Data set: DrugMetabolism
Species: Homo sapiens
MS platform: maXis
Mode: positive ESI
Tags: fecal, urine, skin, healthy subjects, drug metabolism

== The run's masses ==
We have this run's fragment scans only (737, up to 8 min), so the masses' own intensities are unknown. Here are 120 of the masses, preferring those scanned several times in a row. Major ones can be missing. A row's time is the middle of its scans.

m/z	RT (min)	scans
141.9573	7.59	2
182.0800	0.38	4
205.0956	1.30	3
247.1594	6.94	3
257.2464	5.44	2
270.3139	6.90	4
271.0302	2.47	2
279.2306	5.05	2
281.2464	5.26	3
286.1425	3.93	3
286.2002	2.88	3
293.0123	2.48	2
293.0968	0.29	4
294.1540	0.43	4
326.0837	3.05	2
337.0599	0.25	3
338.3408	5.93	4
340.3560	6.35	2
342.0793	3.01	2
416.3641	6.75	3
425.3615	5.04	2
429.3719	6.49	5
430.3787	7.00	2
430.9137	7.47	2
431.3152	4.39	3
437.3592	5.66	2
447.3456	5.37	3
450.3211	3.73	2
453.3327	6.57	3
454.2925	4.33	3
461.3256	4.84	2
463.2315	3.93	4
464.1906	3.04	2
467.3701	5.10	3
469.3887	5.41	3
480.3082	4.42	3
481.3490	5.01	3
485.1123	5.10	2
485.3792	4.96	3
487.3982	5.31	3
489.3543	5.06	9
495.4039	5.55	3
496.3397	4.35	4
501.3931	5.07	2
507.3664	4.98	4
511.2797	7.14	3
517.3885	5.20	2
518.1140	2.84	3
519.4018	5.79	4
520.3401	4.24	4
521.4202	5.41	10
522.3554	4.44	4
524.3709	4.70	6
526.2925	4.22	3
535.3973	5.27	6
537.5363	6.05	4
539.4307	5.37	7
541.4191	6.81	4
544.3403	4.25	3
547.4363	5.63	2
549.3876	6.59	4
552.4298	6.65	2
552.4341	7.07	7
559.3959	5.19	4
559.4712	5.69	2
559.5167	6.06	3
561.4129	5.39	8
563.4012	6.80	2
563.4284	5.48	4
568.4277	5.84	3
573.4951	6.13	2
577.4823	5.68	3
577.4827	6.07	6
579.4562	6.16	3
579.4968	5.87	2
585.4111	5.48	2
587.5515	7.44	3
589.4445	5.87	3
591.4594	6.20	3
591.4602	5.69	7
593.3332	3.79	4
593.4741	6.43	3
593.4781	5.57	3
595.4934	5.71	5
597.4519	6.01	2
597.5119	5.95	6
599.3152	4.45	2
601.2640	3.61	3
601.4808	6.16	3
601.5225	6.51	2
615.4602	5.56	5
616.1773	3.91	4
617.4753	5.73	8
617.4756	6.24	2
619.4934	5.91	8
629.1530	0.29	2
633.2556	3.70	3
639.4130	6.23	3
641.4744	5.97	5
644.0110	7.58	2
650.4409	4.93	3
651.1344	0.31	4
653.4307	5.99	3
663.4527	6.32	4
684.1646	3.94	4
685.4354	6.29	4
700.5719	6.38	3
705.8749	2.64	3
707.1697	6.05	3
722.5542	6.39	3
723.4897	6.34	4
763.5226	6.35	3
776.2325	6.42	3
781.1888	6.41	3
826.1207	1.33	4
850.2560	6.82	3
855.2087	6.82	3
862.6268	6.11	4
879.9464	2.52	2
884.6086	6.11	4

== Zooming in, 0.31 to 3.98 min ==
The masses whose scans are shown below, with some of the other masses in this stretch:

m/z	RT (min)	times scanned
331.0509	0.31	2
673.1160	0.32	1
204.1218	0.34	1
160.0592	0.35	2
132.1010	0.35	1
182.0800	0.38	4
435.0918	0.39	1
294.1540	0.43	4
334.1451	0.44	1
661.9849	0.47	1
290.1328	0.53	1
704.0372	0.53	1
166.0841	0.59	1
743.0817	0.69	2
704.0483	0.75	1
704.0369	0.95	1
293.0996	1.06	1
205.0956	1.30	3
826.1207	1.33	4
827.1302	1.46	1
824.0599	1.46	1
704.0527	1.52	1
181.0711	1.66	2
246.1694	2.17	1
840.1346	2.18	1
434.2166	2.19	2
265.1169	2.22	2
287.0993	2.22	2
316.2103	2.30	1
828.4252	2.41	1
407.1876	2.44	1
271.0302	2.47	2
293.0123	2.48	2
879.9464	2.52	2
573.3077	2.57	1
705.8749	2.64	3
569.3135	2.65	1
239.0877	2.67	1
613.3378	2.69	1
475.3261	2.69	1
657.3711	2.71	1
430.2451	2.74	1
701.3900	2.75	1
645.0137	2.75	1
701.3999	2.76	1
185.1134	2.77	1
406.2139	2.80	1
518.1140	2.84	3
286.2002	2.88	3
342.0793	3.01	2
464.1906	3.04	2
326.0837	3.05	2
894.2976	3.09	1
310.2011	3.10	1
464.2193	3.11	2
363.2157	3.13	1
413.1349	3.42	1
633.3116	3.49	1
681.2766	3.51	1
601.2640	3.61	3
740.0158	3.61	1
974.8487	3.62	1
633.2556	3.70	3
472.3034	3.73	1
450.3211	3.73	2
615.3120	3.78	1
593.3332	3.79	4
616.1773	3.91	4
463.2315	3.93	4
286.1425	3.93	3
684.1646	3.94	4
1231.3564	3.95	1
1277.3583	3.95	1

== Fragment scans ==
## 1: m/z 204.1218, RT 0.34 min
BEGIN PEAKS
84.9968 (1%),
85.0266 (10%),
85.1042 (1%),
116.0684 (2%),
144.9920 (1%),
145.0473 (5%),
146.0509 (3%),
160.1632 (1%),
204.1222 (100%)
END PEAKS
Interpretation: Ion formula C9H18NO4+; adduct and structure open. Confidence 1.00.
Peaks:
- 204.1222: C9H18NO4+ precursor
- 145.0473: C6H9O4+ (loss of C3H9N)
- 116.0684: C5H10NO2+ (loss of C4H8O2)
- 85.0266: C4H5O2+

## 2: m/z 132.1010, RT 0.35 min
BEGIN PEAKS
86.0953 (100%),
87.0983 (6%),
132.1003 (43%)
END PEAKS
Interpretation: C6H14NO2+; most likely C6H13NO2 as [M+H]+. No structure assigned. Confidence 0.96.
Ranked candidates for C6H13NO2 [M+H]+:
- Leucine, CC(C)CC(N)C(=O)O, p=14%
- none of these, p=86%
Peaks:
- 132.1003: C6H14NO2+ precursor
- 86.0953: C5H12N+ (loss of CH2O2)

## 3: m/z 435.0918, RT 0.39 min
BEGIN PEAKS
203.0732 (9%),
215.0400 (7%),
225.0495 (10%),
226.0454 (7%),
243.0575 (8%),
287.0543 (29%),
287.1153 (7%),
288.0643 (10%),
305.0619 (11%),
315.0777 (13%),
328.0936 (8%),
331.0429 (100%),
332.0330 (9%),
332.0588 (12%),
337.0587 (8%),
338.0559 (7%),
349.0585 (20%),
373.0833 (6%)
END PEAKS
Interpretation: Best ion formula, uncertain: C20H19O11+. This scan alone may not settle the call. Confidence 0.78.
Peaks:
- 331.0429: C16H11O8+
- 305.0619: C15H13O7+
- 287.0543: C15H11O6+
- 215.0400: C5H11O9+

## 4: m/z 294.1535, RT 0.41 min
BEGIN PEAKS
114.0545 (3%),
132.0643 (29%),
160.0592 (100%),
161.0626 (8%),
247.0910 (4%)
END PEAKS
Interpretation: C12H24NO7+; most likely C12H23NO7 as [M+H]+. No structure assigned. Confidence 0.77. Likely class: Carboxylic acids and derivatives.
Peaks:
- 160.0592: C6H10NO4+
- 132.0643: C5H10NO3+

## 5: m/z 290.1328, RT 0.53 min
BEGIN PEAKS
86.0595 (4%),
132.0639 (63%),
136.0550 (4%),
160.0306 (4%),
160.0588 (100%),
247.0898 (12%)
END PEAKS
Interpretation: C11H20N3O6+; most likely C11H19N3O6 as [M+H]+. No structure assigned. This scan alone may not settle the call. Confidence 0.87.
Ranked candidates for C11H19N3O6 [M+H]+:
- Asp-Gly-Val, CC(C)C(NC(=O)CNC(=O)C(N)CC(=O)O)C(=O)O, p=39%
- none of these, p=61%
Peaks:
- 247.0898: C9H15N2O6+ (loss of C2H5N)
- 160.0588: C6H10NO4+
- 132.0639: C5H10NO3+
- 86.0595: C4H8NO+

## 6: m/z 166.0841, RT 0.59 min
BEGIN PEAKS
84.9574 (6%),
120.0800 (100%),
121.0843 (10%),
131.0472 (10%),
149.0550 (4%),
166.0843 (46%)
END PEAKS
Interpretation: [M+H]+ of C9H11NO2; best candidate, uncertain: Phenylalanine, NC(Cc1ccccc1)C(=O)O. This scan alone may not settle the call. Confidence 0.64.
Ranked candidates for C9H11NO2 [M+H]+:
- Phenylalanine, NC(Cc1ccccc1)C(=O)O, p=64%
- none of these, p=36%
Peaks:
- 166.0843: C9H12NO2+ precursor
- 131.0472: C9H7O+ (loss of H2O + NH3)
- 120.0800: C8H10N+ (loss of CH2O2)

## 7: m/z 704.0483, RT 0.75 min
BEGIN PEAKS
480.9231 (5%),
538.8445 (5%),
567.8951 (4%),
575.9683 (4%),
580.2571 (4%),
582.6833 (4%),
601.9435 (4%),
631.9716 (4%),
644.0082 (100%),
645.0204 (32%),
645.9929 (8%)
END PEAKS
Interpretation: Level 4: C18H20F3N3O23 | [M+H]+.
Peaks:
- 645.9929: C16H15F3NO23+ (loss of C2H6N2)

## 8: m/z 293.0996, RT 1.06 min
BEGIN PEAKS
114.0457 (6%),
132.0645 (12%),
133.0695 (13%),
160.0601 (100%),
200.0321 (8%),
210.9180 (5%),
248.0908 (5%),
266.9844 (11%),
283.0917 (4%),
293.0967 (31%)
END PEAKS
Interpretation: Likely EDTA, O=C(O)CN(CCN(CC(=O)O)CC(=O)O)CC(=O)O (C10H16N2O8, [M+H]+). This scan alone may not settle the call. Confidence 0.83.
Ranked candidates for C10H16N2O8 [M+H]+:
- EDTA, O=C(O)CN(CCN(CC(=O)O)CC(=O)O)CC(=O)O, p=83%
- none of these, p=17%
Peaks:
- 293.0967: C10H17N2O8+ precursor
- 160.0601: C6H10NO4+ (*CCN(CC(=O)O)CC(=O)O)
- 132.0645: C5H10NO3+

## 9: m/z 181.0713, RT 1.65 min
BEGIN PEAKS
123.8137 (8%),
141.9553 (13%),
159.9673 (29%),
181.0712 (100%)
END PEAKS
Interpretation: Ion formula C7H9N4O2+; adduct and structure open. This scan alone may not settle the call.

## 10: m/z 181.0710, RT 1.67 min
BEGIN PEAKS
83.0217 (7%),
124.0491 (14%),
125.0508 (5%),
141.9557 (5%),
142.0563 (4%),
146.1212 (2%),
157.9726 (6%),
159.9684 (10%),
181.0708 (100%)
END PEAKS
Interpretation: C7H9N4O2+; most likely C7H8N4O2 as [M+H]+. No structure assigned.

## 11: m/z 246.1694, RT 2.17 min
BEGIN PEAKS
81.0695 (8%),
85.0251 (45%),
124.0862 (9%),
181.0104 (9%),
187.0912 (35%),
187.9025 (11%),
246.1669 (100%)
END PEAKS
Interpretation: Best ion formula, uncertain: C12H24NO4+.

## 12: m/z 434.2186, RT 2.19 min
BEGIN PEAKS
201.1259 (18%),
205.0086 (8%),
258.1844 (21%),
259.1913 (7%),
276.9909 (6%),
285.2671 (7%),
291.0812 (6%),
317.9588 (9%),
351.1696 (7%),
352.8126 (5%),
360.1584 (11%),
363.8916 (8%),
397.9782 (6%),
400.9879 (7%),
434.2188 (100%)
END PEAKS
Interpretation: [M+H]+ of C23H31NO7; a weak lead is dextrorphan O-glucuronide, CN1CCC23CCCCC2C1Cc1ccc(OC2OC(C(=O)O)C(O)C(O)C2O)cc13 or something close to it.

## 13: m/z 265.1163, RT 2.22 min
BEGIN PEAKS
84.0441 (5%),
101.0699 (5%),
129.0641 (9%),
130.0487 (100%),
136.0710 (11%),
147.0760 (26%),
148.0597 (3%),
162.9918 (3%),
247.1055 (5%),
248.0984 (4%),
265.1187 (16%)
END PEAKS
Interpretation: [M+H]+, C13H16N2O4, N=C(O)CCC(N=C(O)Cc1ccccc1)C(=O)O, Phenylacetylglutamine [level 2].
Peaks:
- 265.1187: C13H17N2O4+ precursor
- 247.1055: C13H15N2O3+ (loss of H2O)
- 147.0760: C5H11N2O3+
- 130.0487: C5H8NO3+ (*C(CCC(=N)O)C(=O)O)
- 129.0641: C5H9N2O2+
- 101.0699: C4H9N2O+
- 84.0441: C4H6NO+

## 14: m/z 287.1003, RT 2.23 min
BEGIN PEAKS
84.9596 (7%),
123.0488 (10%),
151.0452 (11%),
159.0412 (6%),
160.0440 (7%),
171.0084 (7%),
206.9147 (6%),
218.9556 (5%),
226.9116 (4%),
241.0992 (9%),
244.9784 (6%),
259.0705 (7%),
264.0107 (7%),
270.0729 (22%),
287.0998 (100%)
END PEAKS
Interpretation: Elutes with scan 13, and the two masses fit one molecule, C13H16N2O4, as [M+H]+ there and [M+Na]+ here. [M+Na]+ of C13H16N2O4; a weak lead is Phenylacetylglutamine, NC(=O)CCC(NC(=O)Cc1ccccc1)C(=O)O or something close to it.

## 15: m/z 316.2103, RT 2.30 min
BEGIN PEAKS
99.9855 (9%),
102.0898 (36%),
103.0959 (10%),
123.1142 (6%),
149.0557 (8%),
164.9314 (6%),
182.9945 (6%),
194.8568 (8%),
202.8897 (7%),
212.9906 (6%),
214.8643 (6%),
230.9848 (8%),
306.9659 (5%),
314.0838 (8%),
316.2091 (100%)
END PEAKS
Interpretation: Best ion formula, uncertain: C16H30NO5+. This scan alone may not settle the call.

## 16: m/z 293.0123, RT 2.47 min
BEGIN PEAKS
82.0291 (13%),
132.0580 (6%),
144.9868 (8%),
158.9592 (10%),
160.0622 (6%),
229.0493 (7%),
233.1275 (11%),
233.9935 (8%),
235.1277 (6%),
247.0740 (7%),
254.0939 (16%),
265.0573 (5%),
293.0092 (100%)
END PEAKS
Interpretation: Ion formula C9H10N4NaO2S2+; adduct and structure open. Another ion of the same compound would help confirm this.

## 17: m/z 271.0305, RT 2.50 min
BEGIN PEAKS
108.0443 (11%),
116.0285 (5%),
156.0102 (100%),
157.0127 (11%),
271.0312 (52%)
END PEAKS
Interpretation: [M+H]+ of sulfamethizole (C9H10N4O2S2); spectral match. c1cc(N)ccc1S(=O)(=O)Nc1nnc(C)s1.
Peaks:
- 271.0312: C9H11N4O2S2+ precursor
- 156.0102: C6H6NO2S+ (*S(=O)(=O)c1ccc(N)cc1)
- 108.0443: C6H6NO+

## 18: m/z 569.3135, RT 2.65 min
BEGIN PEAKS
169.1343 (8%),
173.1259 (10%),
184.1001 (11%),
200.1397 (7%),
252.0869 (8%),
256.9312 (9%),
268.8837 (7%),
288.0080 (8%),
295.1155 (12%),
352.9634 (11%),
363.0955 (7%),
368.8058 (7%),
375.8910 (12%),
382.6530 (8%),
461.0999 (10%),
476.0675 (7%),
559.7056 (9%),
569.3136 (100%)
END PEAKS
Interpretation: Best ion formula, uncertain: C24H50NaO13+. Another ion of the same compound would help confirm this.

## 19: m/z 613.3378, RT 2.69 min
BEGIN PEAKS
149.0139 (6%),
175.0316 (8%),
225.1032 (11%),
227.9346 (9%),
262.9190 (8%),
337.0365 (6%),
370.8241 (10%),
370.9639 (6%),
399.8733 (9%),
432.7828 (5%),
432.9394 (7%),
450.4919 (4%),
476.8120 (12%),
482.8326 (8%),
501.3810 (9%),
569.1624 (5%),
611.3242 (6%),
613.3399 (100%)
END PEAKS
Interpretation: Best ion formula, uncertain: C26H54NaO14+. Another ion of the same compound would help confirm this.

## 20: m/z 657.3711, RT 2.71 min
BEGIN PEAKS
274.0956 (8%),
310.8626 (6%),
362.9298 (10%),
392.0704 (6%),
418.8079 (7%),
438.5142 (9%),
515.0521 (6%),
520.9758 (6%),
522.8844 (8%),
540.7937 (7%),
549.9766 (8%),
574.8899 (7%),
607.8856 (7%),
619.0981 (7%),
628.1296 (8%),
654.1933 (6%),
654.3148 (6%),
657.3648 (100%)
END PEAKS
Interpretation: Best ion formula, uncertain: C28H58NaO15+. Another ion of the same compound would help confirm this.

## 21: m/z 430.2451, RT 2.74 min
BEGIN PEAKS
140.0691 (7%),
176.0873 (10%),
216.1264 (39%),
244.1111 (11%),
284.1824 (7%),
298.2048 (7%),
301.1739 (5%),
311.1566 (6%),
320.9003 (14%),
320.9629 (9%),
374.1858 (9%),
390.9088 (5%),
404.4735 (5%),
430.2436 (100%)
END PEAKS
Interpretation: Ion formula C21H36NO8+; adduct and structure open. This scan alone may not settle the call.

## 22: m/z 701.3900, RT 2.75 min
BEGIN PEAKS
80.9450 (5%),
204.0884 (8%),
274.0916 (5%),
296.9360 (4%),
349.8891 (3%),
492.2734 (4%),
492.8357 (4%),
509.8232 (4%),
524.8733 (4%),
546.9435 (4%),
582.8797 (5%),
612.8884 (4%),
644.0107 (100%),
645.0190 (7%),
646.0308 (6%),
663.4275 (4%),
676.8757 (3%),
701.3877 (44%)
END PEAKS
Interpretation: Best ion formula, uncertain: C30H62NaO16+. Another ion of the same compound would help confirm this. Much of the strong signal is not assigned to this ion.

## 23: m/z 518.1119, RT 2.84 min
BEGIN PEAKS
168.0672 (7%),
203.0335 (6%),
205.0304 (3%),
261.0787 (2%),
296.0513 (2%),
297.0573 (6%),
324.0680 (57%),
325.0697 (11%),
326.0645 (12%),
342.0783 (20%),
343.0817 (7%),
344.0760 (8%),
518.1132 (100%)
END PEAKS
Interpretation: [M+H]+ of C24H21ClFN3O7; a weak lead is 1-hydroxymidazolam beta-glucuronide, O=C(O)C1OC(OCc2ncc3n2-c2ccc(Cl)cc2C(c2ccccc2F)=NC3)C(O)C(O)C1O or something close to it. Confidence 0.66. Likely class: Benzodiazepines.
Peaks:
- 518.1132: C24H22ClFN3O7+ precursor
- 342.0783: C18H14ClFN3O+
- 324.0680: C18H12ClFN3+
- 297.0573: C17H11ClFN2+

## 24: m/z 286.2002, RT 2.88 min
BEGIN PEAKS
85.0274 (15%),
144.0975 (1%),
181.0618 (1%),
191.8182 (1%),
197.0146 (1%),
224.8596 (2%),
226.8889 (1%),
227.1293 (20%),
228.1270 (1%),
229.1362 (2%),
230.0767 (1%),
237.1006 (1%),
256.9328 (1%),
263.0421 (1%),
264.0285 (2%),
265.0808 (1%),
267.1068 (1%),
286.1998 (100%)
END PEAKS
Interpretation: Ion formula C15H28NO4+; adduct and structure open.

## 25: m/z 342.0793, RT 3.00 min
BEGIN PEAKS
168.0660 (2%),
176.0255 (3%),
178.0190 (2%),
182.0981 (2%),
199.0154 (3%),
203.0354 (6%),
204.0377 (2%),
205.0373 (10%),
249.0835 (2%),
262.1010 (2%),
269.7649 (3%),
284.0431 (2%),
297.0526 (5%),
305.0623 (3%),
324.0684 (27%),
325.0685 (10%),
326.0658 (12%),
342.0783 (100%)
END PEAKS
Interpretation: Likely alpha-Hydroxymidazolam, OCc1ncc2n1-c1ccc(Cl)cc1C(c1ccccc1F)=NC2 (C18H13ClFN3O, [M+H]+). Confidence 0.79. Likely class: Benzodiazepines.
Ranked candidates for C18H13ClFN3O [M+H]+:
- alpha-Hydroxymidazolam, OCc1ncc2n1-c1ccc(Cl)cc1C(c1ccccc1F)=NC2, p=79%
- 4-hydroxymidazolam, Cc1ncc2n1-c1ccc(Cl)cc1C(c1ccccc1F)=NC2O, p=12%
- none of these, p=9%
Peaks:
- 342.0783: C18H14ClFN3O+ precursor
- 324.0684: C18H12ClFN3+ (loss of H2O)
- 262.1010: C18H13FN+ (loss of HClN2O)

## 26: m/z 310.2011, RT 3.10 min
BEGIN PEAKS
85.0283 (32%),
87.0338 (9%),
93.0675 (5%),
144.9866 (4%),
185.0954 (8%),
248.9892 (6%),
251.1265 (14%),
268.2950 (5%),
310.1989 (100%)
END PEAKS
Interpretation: Best ion formula, uncertain: C17H28NO4+. Confidence 0.71.
Peaks:
- 310.1989: C17H28NO4+ precursor
- 251.1265: C14H19O4+ (loss of C3H9N)
- 93.0675: C7H9+
- 85.0283: C4H5O2+

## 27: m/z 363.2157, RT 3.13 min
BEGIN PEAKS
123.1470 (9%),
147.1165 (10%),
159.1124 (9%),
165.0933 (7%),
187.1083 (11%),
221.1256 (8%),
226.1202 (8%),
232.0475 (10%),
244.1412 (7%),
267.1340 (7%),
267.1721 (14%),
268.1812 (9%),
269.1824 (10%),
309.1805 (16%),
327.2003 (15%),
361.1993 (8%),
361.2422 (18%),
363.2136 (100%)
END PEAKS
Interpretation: Best ion formula, uncertain: C21H31O5+.

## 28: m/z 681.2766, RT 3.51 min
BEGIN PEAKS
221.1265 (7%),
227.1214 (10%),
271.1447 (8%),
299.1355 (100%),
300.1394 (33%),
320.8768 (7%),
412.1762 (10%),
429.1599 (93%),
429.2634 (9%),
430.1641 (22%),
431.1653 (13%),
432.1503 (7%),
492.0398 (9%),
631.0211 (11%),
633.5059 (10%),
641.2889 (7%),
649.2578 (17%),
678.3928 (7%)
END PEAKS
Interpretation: No formula scored well. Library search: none.

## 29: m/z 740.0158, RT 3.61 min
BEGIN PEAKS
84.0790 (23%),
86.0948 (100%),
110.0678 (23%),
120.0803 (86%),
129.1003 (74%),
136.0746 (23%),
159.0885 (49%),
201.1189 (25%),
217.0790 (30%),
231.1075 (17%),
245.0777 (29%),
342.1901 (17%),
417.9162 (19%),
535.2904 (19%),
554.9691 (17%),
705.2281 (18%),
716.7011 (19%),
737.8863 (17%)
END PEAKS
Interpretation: By mass alone: 120.0803 C8H10N+, 86.0948 C5H12N+, 84.0790 C5H10N+. No formula scored well. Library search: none.

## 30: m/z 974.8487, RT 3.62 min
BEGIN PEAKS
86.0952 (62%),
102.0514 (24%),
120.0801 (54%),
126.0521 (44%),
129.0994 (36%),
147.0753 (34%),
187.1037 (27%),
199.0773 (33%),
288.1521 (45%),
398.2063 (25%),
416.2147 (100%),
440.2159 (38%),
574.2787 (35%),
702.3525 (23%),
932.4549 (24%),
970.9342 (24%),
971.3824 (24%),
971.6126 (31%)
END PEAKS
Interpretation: By mass alone: 120.0801 C8H10N+, 86.0952 C5H12N+. No formula scored well. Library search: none.

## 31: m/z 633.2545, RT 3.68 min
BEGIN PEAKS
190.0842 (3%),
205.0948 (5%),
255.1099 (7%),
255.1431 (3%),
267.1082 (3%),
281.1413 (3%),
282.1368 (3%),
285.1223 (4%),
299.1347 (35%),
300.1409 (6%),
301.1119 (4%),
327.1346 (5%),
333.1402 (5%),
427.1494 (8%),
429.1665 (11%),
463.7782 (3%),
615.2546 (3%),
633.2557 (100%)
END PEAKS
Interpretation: Best ion formula, uncertain: C33H37N4O9+. The call may need more than this one scan. Confidence 0.63.
Peaks:
- 633.2557: C33H37N4O9+ precursor
- 301.1119: C11H17N4O6+
- 281.1413: C9H21N4O6+
- 255.1099: C15H15N2O2+
- 205.0948: C11H13N2O2+
- 190.0842: C11H12NO2+

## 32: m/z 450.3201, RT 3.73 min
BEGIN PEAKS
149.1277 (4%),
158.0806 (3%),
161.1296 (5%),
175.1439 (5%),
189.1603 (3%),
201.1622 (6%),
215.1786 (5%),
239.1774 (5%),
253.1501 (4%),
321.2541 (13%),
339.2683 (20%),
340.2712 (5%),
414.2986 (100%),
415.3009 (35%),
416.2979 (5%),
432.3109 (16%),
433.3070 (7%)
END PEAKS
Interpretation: Level 3: C26H43NO5 | [M+H]+ | Glycoursodeoxycholic acid or isomer | CC(CCC(=O)NCC(=O)O)C1CCC2C3C(O)CC4CC(O)CCC4(C)C3CCC12C Ambiguous: Glycohyodeoxycholic acid (CC(CCC(=O)NCC(=O)O)C1CCC2C3CC(O)C4CC(O)CCC4(C)C3CCC12C) fits too.
Peaks:
- 432.3109: C26H42NO4+ (loss of H2O)
- 414.2986: C26H40NO3+ (loss of 2 H2O)
- 339.2683: C24H35O+
- 321.2541: C24H33+
- 239.1774: C18H23+
- 215.1786: C16H23+
- 201.1622: C15H21+
- 161.1296: C12H17+
- 158.0806: C7H12NO3+

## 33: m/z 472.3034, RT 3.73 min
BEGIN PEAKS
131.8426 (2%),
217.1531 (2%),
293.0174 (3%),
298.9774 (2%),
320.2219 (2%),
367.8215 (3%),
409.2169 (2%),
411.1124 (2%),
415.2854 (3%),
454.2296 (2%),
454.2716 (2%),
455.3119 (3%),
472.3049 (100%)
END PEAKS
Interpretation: Comes out with scan 32, and together they fit one molecule, C26H43NO5, as [M+H]+ there and [M+Na]+ here. So this ion is probably C26H43NNaO5+.

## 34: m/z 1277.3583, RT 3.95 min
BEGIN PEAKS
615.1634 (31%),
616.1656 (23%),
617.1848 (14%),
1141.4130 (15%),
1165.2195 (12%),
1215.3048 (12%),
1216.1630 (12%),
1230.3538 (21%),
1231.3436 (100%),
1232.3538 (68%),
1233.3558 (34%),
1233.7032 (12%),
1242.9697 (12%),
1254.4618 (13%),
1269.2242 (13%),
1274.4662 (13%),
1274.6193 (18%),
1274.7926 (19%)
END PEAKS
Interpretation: Precursor loses CO2 to 1233.3558, CH2O2 to 1231.3436. No formula scored well. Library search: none.

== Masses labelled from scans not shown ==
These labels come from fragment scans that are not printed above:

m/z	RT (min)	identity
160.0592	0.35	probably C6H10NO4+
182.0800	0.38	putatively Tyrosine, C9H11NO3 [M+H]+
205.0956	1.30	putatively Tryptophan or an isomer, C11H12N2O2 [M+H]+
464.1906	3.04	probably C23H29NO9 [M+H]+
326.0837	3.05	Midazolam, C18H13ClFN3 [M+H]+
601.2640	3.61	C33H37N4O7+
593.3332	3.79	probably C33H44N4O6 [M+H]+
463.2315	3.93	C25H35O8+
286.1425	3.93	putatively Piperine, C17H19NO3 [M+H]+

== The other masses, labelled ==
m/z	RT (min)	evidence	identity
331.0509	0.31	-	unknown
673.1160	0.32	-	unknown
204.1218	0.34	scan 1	C9H18NO4+
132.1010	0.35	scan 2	probably C6H13NO2 [M+H]+
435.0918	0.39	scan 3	tentatively C20H19O11+
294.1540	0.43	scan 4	probably C12H23NO7 [M+H]+
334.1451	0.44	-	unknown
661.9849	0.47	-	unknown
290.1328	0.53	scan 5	probably C11H19N3O6 [M+H]+
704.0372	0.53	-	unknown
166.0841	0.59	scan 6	tentatively Phenylalanine, C9H11NO2 [M+H]+
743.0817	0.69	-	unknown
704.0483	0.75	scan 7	probably C18H20F3N3O23 [M+H]+
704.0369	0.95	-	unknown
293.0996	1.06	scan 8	likely EDTA, C10H16N2O8 [M+H]+, usually a lab contaminant
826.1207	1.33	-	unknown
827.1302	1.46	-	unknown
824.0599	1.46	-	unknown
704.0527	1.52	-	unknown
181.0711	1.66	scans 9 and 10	probably C7H8N4O2 [M+H]+
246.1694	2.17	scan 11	tentatively C12H24NO4+
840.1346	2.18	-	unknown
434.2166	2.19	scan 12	tentatively dextrorphan O-glucuronide or an isomer, C23H31NO7 [M+H]+
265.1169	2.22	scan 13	putatively Phenylacetylglutamine, C13H16N2O4 [M+H]+
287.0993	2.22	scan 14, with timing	probably [M+Na]+ of the molecule that gives 265.1169 (putatively Phenylacetylglutamine)
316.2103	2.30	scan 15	tentatively C16H30NO5+
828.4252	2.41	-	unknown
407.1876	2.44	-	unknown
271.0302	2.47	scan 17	putatively sulfamethizole, C9H10N4O2S2 [M+H]+, often an added standard
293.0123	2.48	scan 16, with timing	probably [M+Na]+ of the molecule that gives 271.0302 (putatively sulfamethizole), often an added standard
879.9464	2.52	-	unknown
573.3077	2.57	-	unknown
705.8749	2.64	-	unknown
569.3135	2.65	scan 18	tentatively C24H50NaO13+
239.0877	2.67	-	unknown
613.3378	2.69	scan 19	tentatively C26H54NaO14+
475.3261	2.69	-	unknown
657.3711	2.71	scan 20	tentatively C28H58NaO15+
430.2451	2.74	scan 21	probably C21H36NO8+
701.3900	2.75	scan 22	tentatively C30H62NaO16+ (the spectrum may be mixed)
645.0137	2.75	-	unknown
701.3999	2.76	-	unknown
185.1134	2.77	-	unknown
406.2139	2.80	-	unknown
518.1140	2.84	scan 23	tentatively 1-hydroxymidazolam beta-glucuronide or an isomer, C24H21ClFN3O7 [M+H]+
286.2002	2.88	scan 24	probably C15H28NO4+
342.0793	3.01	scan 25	likely alpha-Hydroxymidazolam, C18H13ClFN3O [M+H]+
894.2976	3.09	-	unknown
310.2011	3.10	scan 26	tentatively C17H28NO4+
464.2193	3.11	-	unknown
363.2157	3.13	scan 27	tentatively C21H31O5+
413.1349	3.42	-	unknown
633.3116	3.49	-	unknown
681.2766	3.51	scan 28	unknown
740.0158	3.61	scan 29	unknown
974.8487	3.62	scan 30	unknown
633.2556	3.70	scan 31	tentatively C33H37N4O9+
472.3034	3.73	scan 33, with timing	probably [M+Na]+ of the molecule that gives 450.3211 (tentatively Glycoursodeoxycholic acid or an isomer)
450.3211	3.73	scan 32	tentatively Glycoursodeoxycholic acid or an isomer, C26H43NO5 [M+H]+
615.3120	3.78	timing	probably [M+Na]+ of the molecule that gives 593.3332 (C33H44N4O6)
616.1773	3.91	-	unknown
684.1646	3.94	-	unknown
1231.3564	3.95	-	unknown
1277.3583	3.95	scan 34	unknown

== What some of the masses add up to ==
- At 2.22 min, 2 masses probably come from one molecule, putatively Phenylacetylglutamine (C13H16N2O4): 265.1169 [M+H]+ and 287.0993 [M+Na]+.
- At 2.47 min, 2 masses probably come from one molecule, putatively sulfamethizole (C9H10N4O2S2), often an added standard: 271.0302 [M+H]+ and 293.0123 [M+Na]+.
- At 3.73 min, 2 masses probably come from one molecule, tentatively Glycoursodeoxycholic acid or an isomer (C26H43NO5): 450.3211 [M+H]+ and 472.3034 [M+Na]+.
- At 3.79 min, 2 masses probably come from one molecule, C33H44N4O6: 593.3332 [M+H]+ and 615.3120 [M+Na]+.